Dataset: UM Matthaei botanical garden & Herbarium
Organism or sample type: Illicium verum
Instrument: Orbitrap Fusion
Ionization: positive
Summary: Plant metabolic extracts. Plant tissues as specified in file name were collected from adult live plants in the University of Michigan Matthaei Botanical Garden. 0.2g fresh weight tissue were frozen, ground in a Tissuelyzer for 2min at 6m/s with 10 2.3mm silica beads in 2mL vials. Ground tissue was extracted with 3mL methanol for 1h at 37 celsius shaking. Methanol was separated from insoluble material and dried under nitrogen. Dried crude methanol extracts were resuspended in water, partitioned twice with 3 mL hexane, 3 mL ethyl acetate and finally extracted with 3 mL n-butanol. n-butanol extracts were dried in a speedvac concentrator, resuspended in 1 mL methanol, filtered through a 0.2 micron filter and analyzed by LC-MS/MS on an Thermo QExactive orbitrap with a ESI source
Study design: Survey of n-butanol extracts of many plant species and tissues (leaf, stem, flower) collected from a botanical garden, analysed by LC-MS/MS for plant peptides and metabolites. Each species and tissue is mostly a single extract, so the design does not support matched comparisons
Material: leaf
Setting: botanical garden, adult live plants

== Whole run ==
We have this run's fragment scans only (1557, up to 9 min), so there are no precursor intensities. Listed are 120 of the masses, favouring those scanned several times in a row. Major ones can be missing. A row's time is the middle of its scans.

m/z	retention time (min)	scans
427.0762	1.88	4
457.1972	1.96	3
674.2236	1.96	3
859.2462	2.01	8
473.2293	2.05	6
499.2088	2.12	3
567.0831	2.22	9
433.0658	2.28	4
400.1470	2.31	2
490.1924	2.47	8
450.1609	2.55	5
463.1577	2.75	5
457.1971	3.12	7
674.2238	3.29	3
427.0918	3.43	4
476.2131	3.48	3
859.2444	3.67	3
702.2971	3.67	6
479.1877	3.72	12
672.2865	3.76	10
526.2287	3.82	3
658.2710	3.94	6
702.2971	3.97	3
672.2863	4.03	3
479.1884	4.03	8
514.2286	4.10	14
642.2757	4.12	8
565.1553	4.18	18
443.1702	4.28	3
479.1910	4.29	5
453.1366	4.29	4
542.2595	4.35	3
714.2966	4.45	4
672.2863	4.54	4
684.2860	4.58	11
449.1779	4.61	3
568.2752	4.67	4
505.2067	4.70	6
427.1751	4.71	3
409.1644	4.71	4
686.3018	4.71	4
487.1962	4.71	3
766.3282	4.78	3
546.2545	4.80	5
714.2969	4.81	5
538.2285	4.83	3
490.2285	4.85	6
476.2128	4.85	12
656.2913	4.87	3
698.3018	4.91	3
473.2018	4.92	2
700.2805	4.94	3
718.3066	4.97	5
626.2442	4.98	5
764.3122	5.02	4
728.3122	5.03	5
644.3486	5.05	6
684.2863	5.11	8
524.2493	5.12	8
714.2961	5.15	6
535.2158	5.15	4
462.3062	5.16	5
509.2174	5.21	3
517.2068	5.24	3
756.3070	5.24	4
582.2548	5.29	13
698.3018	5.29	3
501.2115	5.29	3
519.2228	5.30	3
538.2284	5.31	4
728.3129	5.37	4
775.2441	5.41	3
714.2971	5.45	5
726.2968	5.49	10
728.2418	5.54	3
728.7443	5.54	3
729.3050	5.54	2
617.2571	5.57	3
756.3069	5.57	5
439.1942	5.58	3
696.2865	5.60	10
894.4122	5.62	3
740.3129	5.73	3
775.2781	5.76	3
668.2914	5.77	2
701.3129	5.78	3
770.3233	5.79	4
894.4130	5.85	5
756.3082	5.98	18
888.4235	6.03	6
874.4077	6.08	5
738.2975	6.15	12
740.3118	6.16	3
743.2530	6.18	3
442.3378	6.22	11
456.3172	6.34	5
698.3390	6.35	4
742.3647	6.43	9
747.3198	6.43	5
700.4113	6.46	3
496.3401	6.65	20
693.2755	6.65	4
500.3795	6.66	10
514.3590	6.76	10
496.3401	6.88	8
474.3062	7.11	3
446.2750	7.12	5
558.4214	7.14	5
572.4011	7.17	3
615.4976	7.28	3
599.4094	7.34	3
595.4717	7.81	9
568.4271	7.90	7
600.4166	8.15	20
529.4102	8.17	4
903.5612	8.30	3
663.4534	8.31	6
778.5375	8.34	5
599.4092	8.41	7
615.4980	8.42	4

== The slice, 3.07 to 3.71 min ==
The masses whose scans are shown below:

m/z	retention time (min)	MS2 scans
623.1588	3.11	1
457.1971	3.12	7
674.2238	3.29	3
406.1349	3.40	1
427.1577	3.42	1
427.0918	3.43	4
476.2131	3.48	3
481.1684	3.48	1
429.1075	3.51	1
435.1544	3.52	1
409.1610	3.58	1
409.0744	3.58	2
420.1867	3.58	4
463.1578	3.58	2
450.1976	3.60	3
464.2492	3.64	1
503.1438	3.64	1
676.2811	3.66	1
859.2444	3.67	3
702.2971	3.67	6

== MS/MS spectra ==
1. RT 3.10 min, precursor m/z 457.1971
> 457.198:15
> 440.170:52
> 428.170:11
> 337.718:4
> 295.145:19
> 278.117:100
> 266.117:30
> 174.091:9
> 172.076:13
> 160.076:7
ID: Ion C24H29N2O7+, likely [M+H]+ of C24H28N2O7; structure open.
Peak formulas, by exact mass:
160.076 C10H10NO+
172.076 C11H10NO+
174.091 C11H12NO+
266.117 C17H16NO2+ loss of C7H13NO5
278.117 C18H16NO2+ loss of C6H13NO5
295.145 C18H19N2O2+ loss of C6H10O5
428.170 C23H26NO7+ loss of CH3N
440.170 C24H26NO7+ loss of NH3
457.198 C24H29N2O7+ precursor
Candidates for C24H28N2O7 [M+H]+, with the chance of each:
COc1ccc2[nH]c3c(c2c1)CCNC3c1ccc(OC2OC(CO)C(O)C(O)C2O)cc1 (in silico): 19%
something else: 81%

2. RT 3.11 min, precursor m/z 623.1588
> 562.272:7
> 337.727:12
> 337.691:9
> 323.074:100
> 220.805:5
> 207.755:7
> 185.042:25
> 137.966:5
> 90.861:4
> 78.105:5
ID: Ion formula probably C26H32NaO16+.
Peak formulas, by exact mass:
185.042 C6H10NaO5+
323.074 C13H16NaO8+

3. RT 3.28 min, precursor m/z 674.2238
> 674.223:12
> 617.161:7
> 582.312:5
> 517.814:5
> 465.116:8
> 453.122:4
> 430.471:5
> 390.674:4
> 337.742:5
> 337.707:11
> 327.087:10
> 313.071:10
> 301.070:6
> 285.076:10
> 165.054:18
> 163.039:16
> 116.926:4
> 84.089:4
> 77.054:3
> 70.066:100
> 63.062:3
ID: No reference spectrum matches. Candidate ion formulas, none certain: C36H36NO12+ 0.20. Small ions: 70.066 C4H8N+. Often a marker: 70.066 (proline immonium); isomers are possible.

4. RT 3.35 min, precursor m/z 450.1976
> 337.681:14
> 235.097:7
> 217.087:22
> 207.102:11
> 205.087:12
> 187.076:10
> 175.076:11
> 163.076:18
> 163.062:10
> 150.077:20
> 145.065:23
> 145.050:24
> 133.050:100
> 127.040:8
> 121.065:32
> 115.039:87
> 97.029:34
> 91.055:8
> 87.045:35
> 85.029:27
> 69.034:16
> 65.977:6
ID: Ion formula C19H32NO11+; adduct and structure open. Class: Phenols.
Peak formulas, by exact mass:
69.034 C4H5O+
85.029 C4H5O2+
87.045 C4H7O2+
91.055 C7H7+
97.029 C5H5O2+
115.039 C5H7O3+
121.065 C8H9O+
127.040 C6H7O3+
133.050 C5H9O4+
145.050 C6H9O4+
145.065 C10H9O+
150.077 C5H12NO4+
163.076 C10H11O2+
175.076 C11H11O2+
187.076 C12H11O2+
205.087 C12H13O3+
207.102 C12H15O3+
217.087 C13H13O3+
235.097 C13H15O4+

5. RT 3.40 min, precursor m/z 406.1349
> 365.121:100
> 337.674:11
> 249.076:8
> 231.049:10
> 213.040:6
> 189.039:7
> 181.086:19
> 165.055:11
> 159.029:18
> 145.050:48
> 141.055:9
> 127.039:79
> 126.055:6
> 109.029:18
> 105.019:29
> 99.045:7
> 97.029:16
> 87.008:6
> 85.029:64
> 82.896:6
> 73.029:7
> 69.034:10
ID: Ion C16H24NO11+, likely [M+NH4]+ of C16H20O11; structure open. Class: Organooxygen compounds.
Peak formulas, by exact mass:
69.034 C4H5O+
73.029 C3H5O2+
85.029 C4H5O2+
87.008 C3H3O3+
97.029 C5H5O2+
99.045 C5H7O2+
105.019 C3H5O4+
109.029 C6H5O2+
127.039 C6H7O3+
141.055 C7H9O3+
145.050 C6H9O4+
159.029 C6H7O5+
165.055 C9H9O3+
181.086 C10H13O3+
189.039 C7H9O6+
213.040 C9H9O6+ loss of C7H15NO5
231.049 C9H11O7+ loss of C7H13NO4
249.076 C13H13O5+
Candidates for C16H20O11 [M+NH4]+, with the chance of each:
COc1cc(OC2OC(COC(=O)CC(=O)O)C(O)C(O)C2O)ccc1O (in silico): 13%
something else: 87%

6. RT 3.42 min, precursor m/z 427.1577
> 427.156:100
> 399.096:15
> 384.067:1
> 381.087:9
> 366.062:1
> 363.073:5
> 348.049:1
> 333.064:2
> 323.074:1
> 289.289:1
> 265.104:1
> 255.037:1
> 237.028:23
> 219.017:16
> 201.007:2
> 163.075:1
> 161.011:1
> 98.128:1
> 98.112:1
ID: Ion formula probably C18H28NaO10+. This scan alone may not settle the call.

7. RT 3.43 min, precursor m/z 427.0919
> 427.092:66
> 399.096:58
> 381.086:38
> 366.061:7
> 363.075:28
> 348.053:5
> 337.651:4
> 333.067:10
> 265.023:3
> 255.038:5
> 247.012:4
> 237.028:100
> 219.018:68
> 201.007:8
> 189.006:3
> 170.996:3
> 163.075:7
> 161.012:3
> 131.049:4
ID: Reads as metal adduct ion.

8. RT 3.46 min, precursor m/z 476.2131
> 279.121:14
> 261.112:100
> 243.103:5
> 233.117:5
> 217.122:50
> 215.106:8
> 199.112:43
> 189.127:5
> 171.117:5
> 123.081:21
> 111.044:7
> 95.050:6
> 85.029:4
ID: Ion C21H34NO11+, likely [M+NH4]+ of C21H30O11; structure open. Class: Prenol lipids.
Peak formulas, by exact mass:
95.050 C6H7O+
111.044 C6H7O2+
123.081 C8H11O+
171.117 C13H15+
189.127 C13H17O+
199.112 C14H15O+
215.106 C14H15O2+
217.122 C14H17O2+
233.117 C14H17O3+
243.103 C15H15O3+
261.112 C15H17O4+
279.121 C15H19O5+ loss of C6H15NO6
Candidates for C21H30O11 [M+NH4]+, with the chance of each:
CC(C=CC1(O)C2(C)CC(OC3OC(CO)C(O)C(O)C3O)CC1(C)C(=O)O2)=CC(=O)O: 15%
CC(C=CC1(O)C2(C)CC(OCC3OC(O)C(O)C(O)C3O)CC1(C)C(=O)O2)=CC(=O)O: 10%
CC1C(OC2OC(CO)C(O)C(O)C2O)CCC2(C)C(O)c3ccoc3C(O)(C(=O)O)C12: 6%
something else: 69%

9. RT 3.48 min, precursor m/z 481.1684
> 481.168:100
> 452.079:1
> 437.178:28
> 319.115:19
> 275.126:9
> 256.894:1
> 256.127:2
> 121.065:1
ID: Comes out with scan 8, and the two masses fit one molecule, C21H30O11, as [M+NH4]+ there and [M+Na]+ here. So this ion is probably C21H30NaO11+.
Peak formulas, by exact mass:
121.065 C8H9O+
275.126 C14H20NaO4+
319.115 C15H20NaO6+ loss of C6H10O5
437.178 C20H30NaO9+ loss of CO2
481.168 C21H30NaO11+ precursor

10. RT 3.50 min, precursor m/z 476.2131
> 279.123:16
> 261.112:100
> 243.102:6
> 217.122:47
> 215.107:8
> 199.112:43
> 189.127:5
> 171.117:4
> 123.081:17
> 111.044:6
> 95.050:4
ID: Ion C21H34NO11+, likely [M+NH4]+ of C21H30O11; structure open. Class: Prenol lipids.
Peak formulas, by exact mass:
111.044 C6H7O2+
123.081 C8H11O+
171.117 C13H15+
189.127 C13H17O+
199.112 C14H15O+
215.107 C14H15O2+
217.122 C14H17O2+
243.102 C15H15O3+
261.112 C15H17O4+
279.123 C15H19O5+ loss of C6H15NO6
Candidates for C21H30O11 [M+NH4]+, with the chance of each:
CC(C=CC1(O)C2(C)CC(OC3OC(CO)C(O)C(O)C3O)CC1(C)C(=O)O2)=CC(=O)O: 15%
CC(C=CC1(O)C2(C)CC(OCC3OC(O)C(O)C(O)C3O)CC1(C)C(=O)O2)=CC(=O)O: 10%
CC1C(OC2OC(CO)C(O)C(O)C2O)CCC2(C)C(O)c3ccoc3C(O)(C(=O)O)C12: 6%
something else: 69%

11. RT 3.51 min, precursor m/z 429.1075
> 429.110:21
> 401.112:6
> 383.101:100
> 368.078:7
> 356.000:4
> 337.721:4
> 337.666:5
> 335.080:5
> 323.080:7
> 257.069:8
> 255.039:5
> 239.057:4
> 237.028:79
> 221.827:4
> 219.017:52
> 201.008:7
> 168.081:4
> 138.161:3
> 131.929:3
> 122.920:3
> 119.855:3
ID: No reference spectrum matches. Candidate ion formulas, none certain: C16H21N4O8S+ 0.17. Neutral losses: CH2O2 to 383.101.

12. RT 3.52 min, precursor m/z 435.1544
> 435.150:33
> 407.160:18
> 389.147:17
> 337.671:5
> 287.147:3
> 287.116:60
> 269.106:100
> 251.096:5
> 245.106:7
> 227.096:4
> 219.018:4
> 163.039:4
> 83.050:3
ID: Reads as metal adduct ion.

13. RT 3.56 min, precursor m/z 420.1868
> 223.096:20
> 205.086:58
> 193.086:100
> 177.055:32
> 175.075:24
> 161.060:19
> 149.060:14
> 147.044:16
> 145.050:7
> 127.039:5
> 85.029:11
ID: Ion C18H30NO10+, likely [M+NH4]+ of C18H26O10; structure open.
Peak formulas, by exact mass:
85.029 C4H5O2+
127.039 C6H7O3+
145.050 C6H9O4+
147.044 C9H7O2+
149.060 C9H9O2+
161.060 C10H9O2+
175.075 C11H11O2+
177.055 C10H9O3+
193.086 C11H13O3+
205.086 C12H13O3+
223.096 C12H15O4+ loss of C6H15NO6

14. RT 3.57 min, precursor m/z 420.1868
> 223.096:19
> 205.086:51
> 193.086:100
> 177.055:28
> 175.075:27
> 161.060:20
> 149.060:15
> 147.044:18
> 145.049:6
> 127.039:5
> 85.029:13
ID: Ion C18H30NO10+, likely [M+NH4]+ of C18H26O10; structure open.
Peak formulas, by exact mass:
85.029 C4H5O2+
127.039 C6H7O3+
145.049 C6H9O4+
147.044 C9H7O2+
149.060 C9H9O2+
161.060 C10H9O2+
175.075 C11H11O2+
177.055 C10H9O3+
193.086 C11H13O3+
205.086 C12H13O3+
223.096 C12H15O4+ loss of C6H15NO6

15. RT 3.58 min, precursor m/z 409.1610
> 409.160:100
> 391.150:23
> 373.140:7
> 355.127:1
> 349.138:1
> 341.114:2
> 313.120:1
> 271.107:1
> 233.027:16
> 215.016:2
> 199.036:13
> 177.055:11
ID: Ion C19H25N2O8+, likely [M+H]+ of C19H24N2O8; structure open. This scan alone may not settle the call.
Peak formulas, by exact mass:
177.055 C10H9O3+
313.120 C17H17N2O4+
341.114 C18H17N2O5+
349.138 C17H21N2O6+ loss of C2H4O2
373.140 C19H21N2O6+ loss of 2 H2O
391.150 C19H23N2O7+ loss of H2O
409.160 C19H25N2O8+ precursor

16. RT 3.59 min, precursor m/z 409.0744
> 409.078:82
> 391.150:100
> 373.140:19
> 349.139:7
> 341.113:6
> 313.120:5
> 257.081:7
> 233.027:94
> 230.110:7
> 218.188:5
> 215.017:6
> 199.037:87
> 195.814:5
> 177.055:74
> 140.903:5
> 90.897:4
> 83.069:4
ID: Ion formula probably C16H18NaO11+.
Peak formulas, by exact mass:
177.055 C10H9O3+
199.037 C10H8NaO3+
215.017 C6H8NaO7+ loss of C10H10O4
233.027 C6H10NaO8+ loss of C10H8O3
257.081 C15H13O4+
409.078 C16H18NaO11+ precursor

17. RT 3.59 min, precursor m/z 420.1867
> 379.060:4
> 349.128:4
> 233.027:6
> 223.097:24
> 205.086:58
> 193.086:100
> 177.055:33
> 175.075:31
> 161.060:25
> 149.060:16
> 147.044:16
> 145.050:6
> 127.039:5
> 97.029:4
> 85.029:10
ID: Ion C18H30NO10+, likely [M+NH4]+ of C18H26O10; structure open.
Peak formulas, by exact mass:
85.029 C4H5O2+
127.039 C6H7O3+
145.050 C6H9O4+
147.044 C9H7O2+
149.060 C9H9O2+
161.060 C10H9O2+
175.075 C11H11O2+
177.055 C10H9O3+
193.086 C11H13O3+
205.086 C12H13O3+
223.097 C12H15O4+ loss of C6H15NO6

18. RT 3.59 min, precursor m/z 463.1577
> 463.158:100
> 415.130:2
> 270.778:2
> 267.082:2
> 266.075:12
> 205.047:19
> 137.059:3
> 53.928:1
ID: Tentatively COc1cc(C(O)C(CO)Oc2c(OC)cc(C(O)C(O)CO)cc2OC)ccc1O (C21H28O10, [M+Na]+).
Peak formulas, by exact mass:
205.047 C9H10NaO4+
266.075 C11H15NaO6+•
463.158 C21H28NaO10+ precursor
Candidates for C21H28O10 [M+Na]+, with the chance of each:
COc1cc(C(O)C(CO)Oc2c(OC)cc(C(O)C(O)CO)cc2OC)ccc1O: 60%
something else: 40%

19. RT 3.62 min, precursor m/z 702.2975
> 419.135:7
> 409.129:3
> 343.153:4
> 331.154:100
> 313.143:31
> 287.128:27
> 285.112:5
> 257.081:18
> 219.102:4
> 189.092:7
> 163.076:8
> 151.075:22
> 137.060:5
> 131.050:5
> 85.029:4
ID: Ion C32H48NO16+, likely [M+NH4]+ of C32H44O16; structure open. Class: 2-arylbenzofuran flavonoids.
Peak formulas, by exact mass:
131.050 C9H7O+
151.075 C9H11O2+
163.076 C10H11O2+
189.092 C12H13O2+
219.102 C13H15O3+
257.081 C15H13O4+
285.112 C17H17O4+
287.128 C17H19O4+
313.143 C19H21O4+
331.154 C19H23O5+
343.153 C20H23O5+
419.135 C21H23O9+

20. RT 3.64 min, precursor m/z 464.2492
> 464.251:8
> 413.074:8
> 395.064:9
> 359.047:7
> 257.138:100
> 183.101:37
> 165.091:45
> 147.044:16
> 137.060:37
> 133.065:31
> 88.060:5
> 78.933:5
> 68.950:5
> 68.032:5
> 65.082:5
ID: Ion C21H38NO10+, likely [M+NH4]+ of C21H34O10; structure open.
Peak formulas, by exact mass:
133.065 C9H9O+
147.044 C9H7O2+
165.091 C10H13O2+
183.101 C10H15O3+
257.138 C13H21O5+
464.251 C21H38NO10+ precursor

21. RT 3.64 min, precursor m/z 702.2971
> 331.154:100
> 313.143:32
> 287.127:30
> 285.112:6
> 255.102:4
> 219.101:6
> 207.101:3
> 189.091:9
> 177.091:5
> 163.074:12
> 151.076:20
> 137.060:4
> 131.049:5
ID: Ion C32H48NO16+, likely [M+NH4]+ of C32H44O16; structure open. Class: 2-arylbenzofuran flavonoids.
Peak formulas, by exact mass:
131.049 C9H7O+
151.076 C9H11O2+
177.091 C11H13O2+
189.091 C12H13O2+
219.101 C13H15O3+
285.112 C17H17O4+
287.127 C17H19O4+
313.143 C19H21O4+
331.154 C19H23O5+

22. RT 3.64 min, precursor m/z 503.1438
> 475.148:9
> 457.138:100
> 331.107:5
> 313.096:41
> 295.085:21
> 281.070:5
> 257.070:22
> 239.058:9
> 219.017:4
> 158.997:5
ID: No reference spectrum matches. Candidate ion formulas, none certain: C19H27N4O10S+ 0.15. Neutral losses: CH2O2 to 457.138.

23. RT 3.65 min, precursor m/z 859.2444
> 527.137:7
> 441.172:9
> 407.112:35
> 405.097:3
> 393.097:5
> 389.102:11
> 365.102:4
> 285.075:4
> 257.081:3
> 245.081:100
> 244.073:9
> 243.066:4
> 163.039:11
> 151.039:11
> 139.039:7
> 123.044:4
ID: Ion formula probably C44H43O18+.
Peak formulas, by exact mass:
123.044 C7H7O2+
139.039 C7H7O3+
151.039 C8H7O3+
163.039 C9H7O3+
245.081 C14H13O4+
285.075 C16H13O5+
389.102 C23H17O6+
393.097 C22H17O7+
407.112 C23H19O7+
441.172 C28H25O5+

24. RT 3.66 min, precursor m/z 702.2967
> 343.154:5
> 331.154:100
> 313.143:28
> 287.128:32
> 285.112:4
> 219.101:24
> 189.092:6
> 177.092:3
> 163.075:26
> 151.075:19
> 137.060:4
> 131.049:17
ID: Ion C32H48NO16+, likely [M+NH4]+ of C32H44O16; structure open. Class: 2-arylbenzofuran flavonoids.
Peak formulas, by exact mass:
131.049 C9H7O+
151.075 C9H11O2+
163.075 C10H11O2+
189.092 C12H13O2+
219.101 C13H15O3+
287.128 C17H19O4+
313.143 C19H21O4+
331.154 C19H23O5+
343.154 C20H23O5+

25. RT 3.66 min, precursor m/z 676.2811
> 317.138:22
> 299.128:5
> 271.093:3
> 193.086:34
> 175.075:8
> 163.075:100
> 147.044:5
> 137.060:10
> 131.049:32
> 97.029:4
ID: Ion C30H46NO16+, likely [M+NH4]+ of C30H42O16; structure open.
Peak formulas, by exact mass:
131.049 C9H7O+
147.044 C9H7O2+
163.075 C10H11O2+
175.075 C11H11O2+
193.086 C11H13O3+
299.128 C18H19O4+
317.138 C18H21O5+

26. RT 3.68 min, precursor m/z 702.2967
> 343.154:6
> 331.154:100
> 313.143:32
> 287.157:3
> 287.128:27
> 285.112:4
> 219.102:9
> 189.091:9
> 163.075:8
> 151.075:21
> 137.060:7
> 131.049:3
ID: Ion C32H48NO16+, likely [M+NH4]+ of C32H44O16; structure open. Class: 2-arylbenzofuran flavonoids.
Peak formulas, by exact mass:
151.075 C9H11O2+
163.075 C10H11O2+
189.091 C12H13O2+
219.102 C13H15O3+
285.112 C17H17O4+
287.128 C17H19O4+
313.143 C19H21O4+
331.154 C19H23O5+
343.154 C20H23O5+

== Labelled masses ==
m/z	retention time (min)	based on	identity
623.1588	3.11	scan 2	tentatively C26H32NaO16+
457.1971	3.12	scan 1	probably C24H28N2O7 [M+H]+
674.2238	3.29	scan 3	unlabelled
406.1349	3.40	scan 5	probably C16H20O11 [M+NH4]+
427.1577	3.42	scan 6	tentatively C18H28NaO10+
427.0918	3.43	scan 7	probably a metal adduct ion
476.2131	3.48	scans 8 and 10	probably C21H30O11 [M+NH4]+
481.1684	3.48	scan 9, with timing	probably [M+Na]+ of the molecule that gives 476.2131 (C21H30O11)
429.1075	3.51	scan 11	unlabelled
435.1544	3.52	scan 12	probably a metal adduct ion
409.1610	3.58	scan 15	probably C19H24N2O8 [M+H]+
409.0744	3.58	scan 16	tentatively C16H18NaO11+
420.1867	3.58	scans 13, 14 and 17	probably C18H26O10 [M+NH4]+
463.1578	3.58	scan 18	tentatively COc1cc(C(O)C(CO)Oc2c(OC)cc(C(O)C(O)CO)cc2OC)ccc1O, C21H28O10 [M+Na]+
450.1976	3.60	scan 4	C19H32NO11+
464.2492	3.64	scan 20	probably C21H34O10 [M+NH4]+
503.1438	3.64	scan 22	unlabelled
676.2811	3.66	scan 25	probably C30H42O16 [M+NH4]+
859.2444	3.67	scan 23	tentatively C44H43O18+
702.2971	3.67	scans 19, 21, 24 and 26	probably C32H44O16 [M+NH4]+

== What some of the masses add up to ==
- At 3.48 min, 2 masses probably come from one molecule, C21H30O11: 476.2131 [M+NH4]+ and 481.1684 [M+Na]+.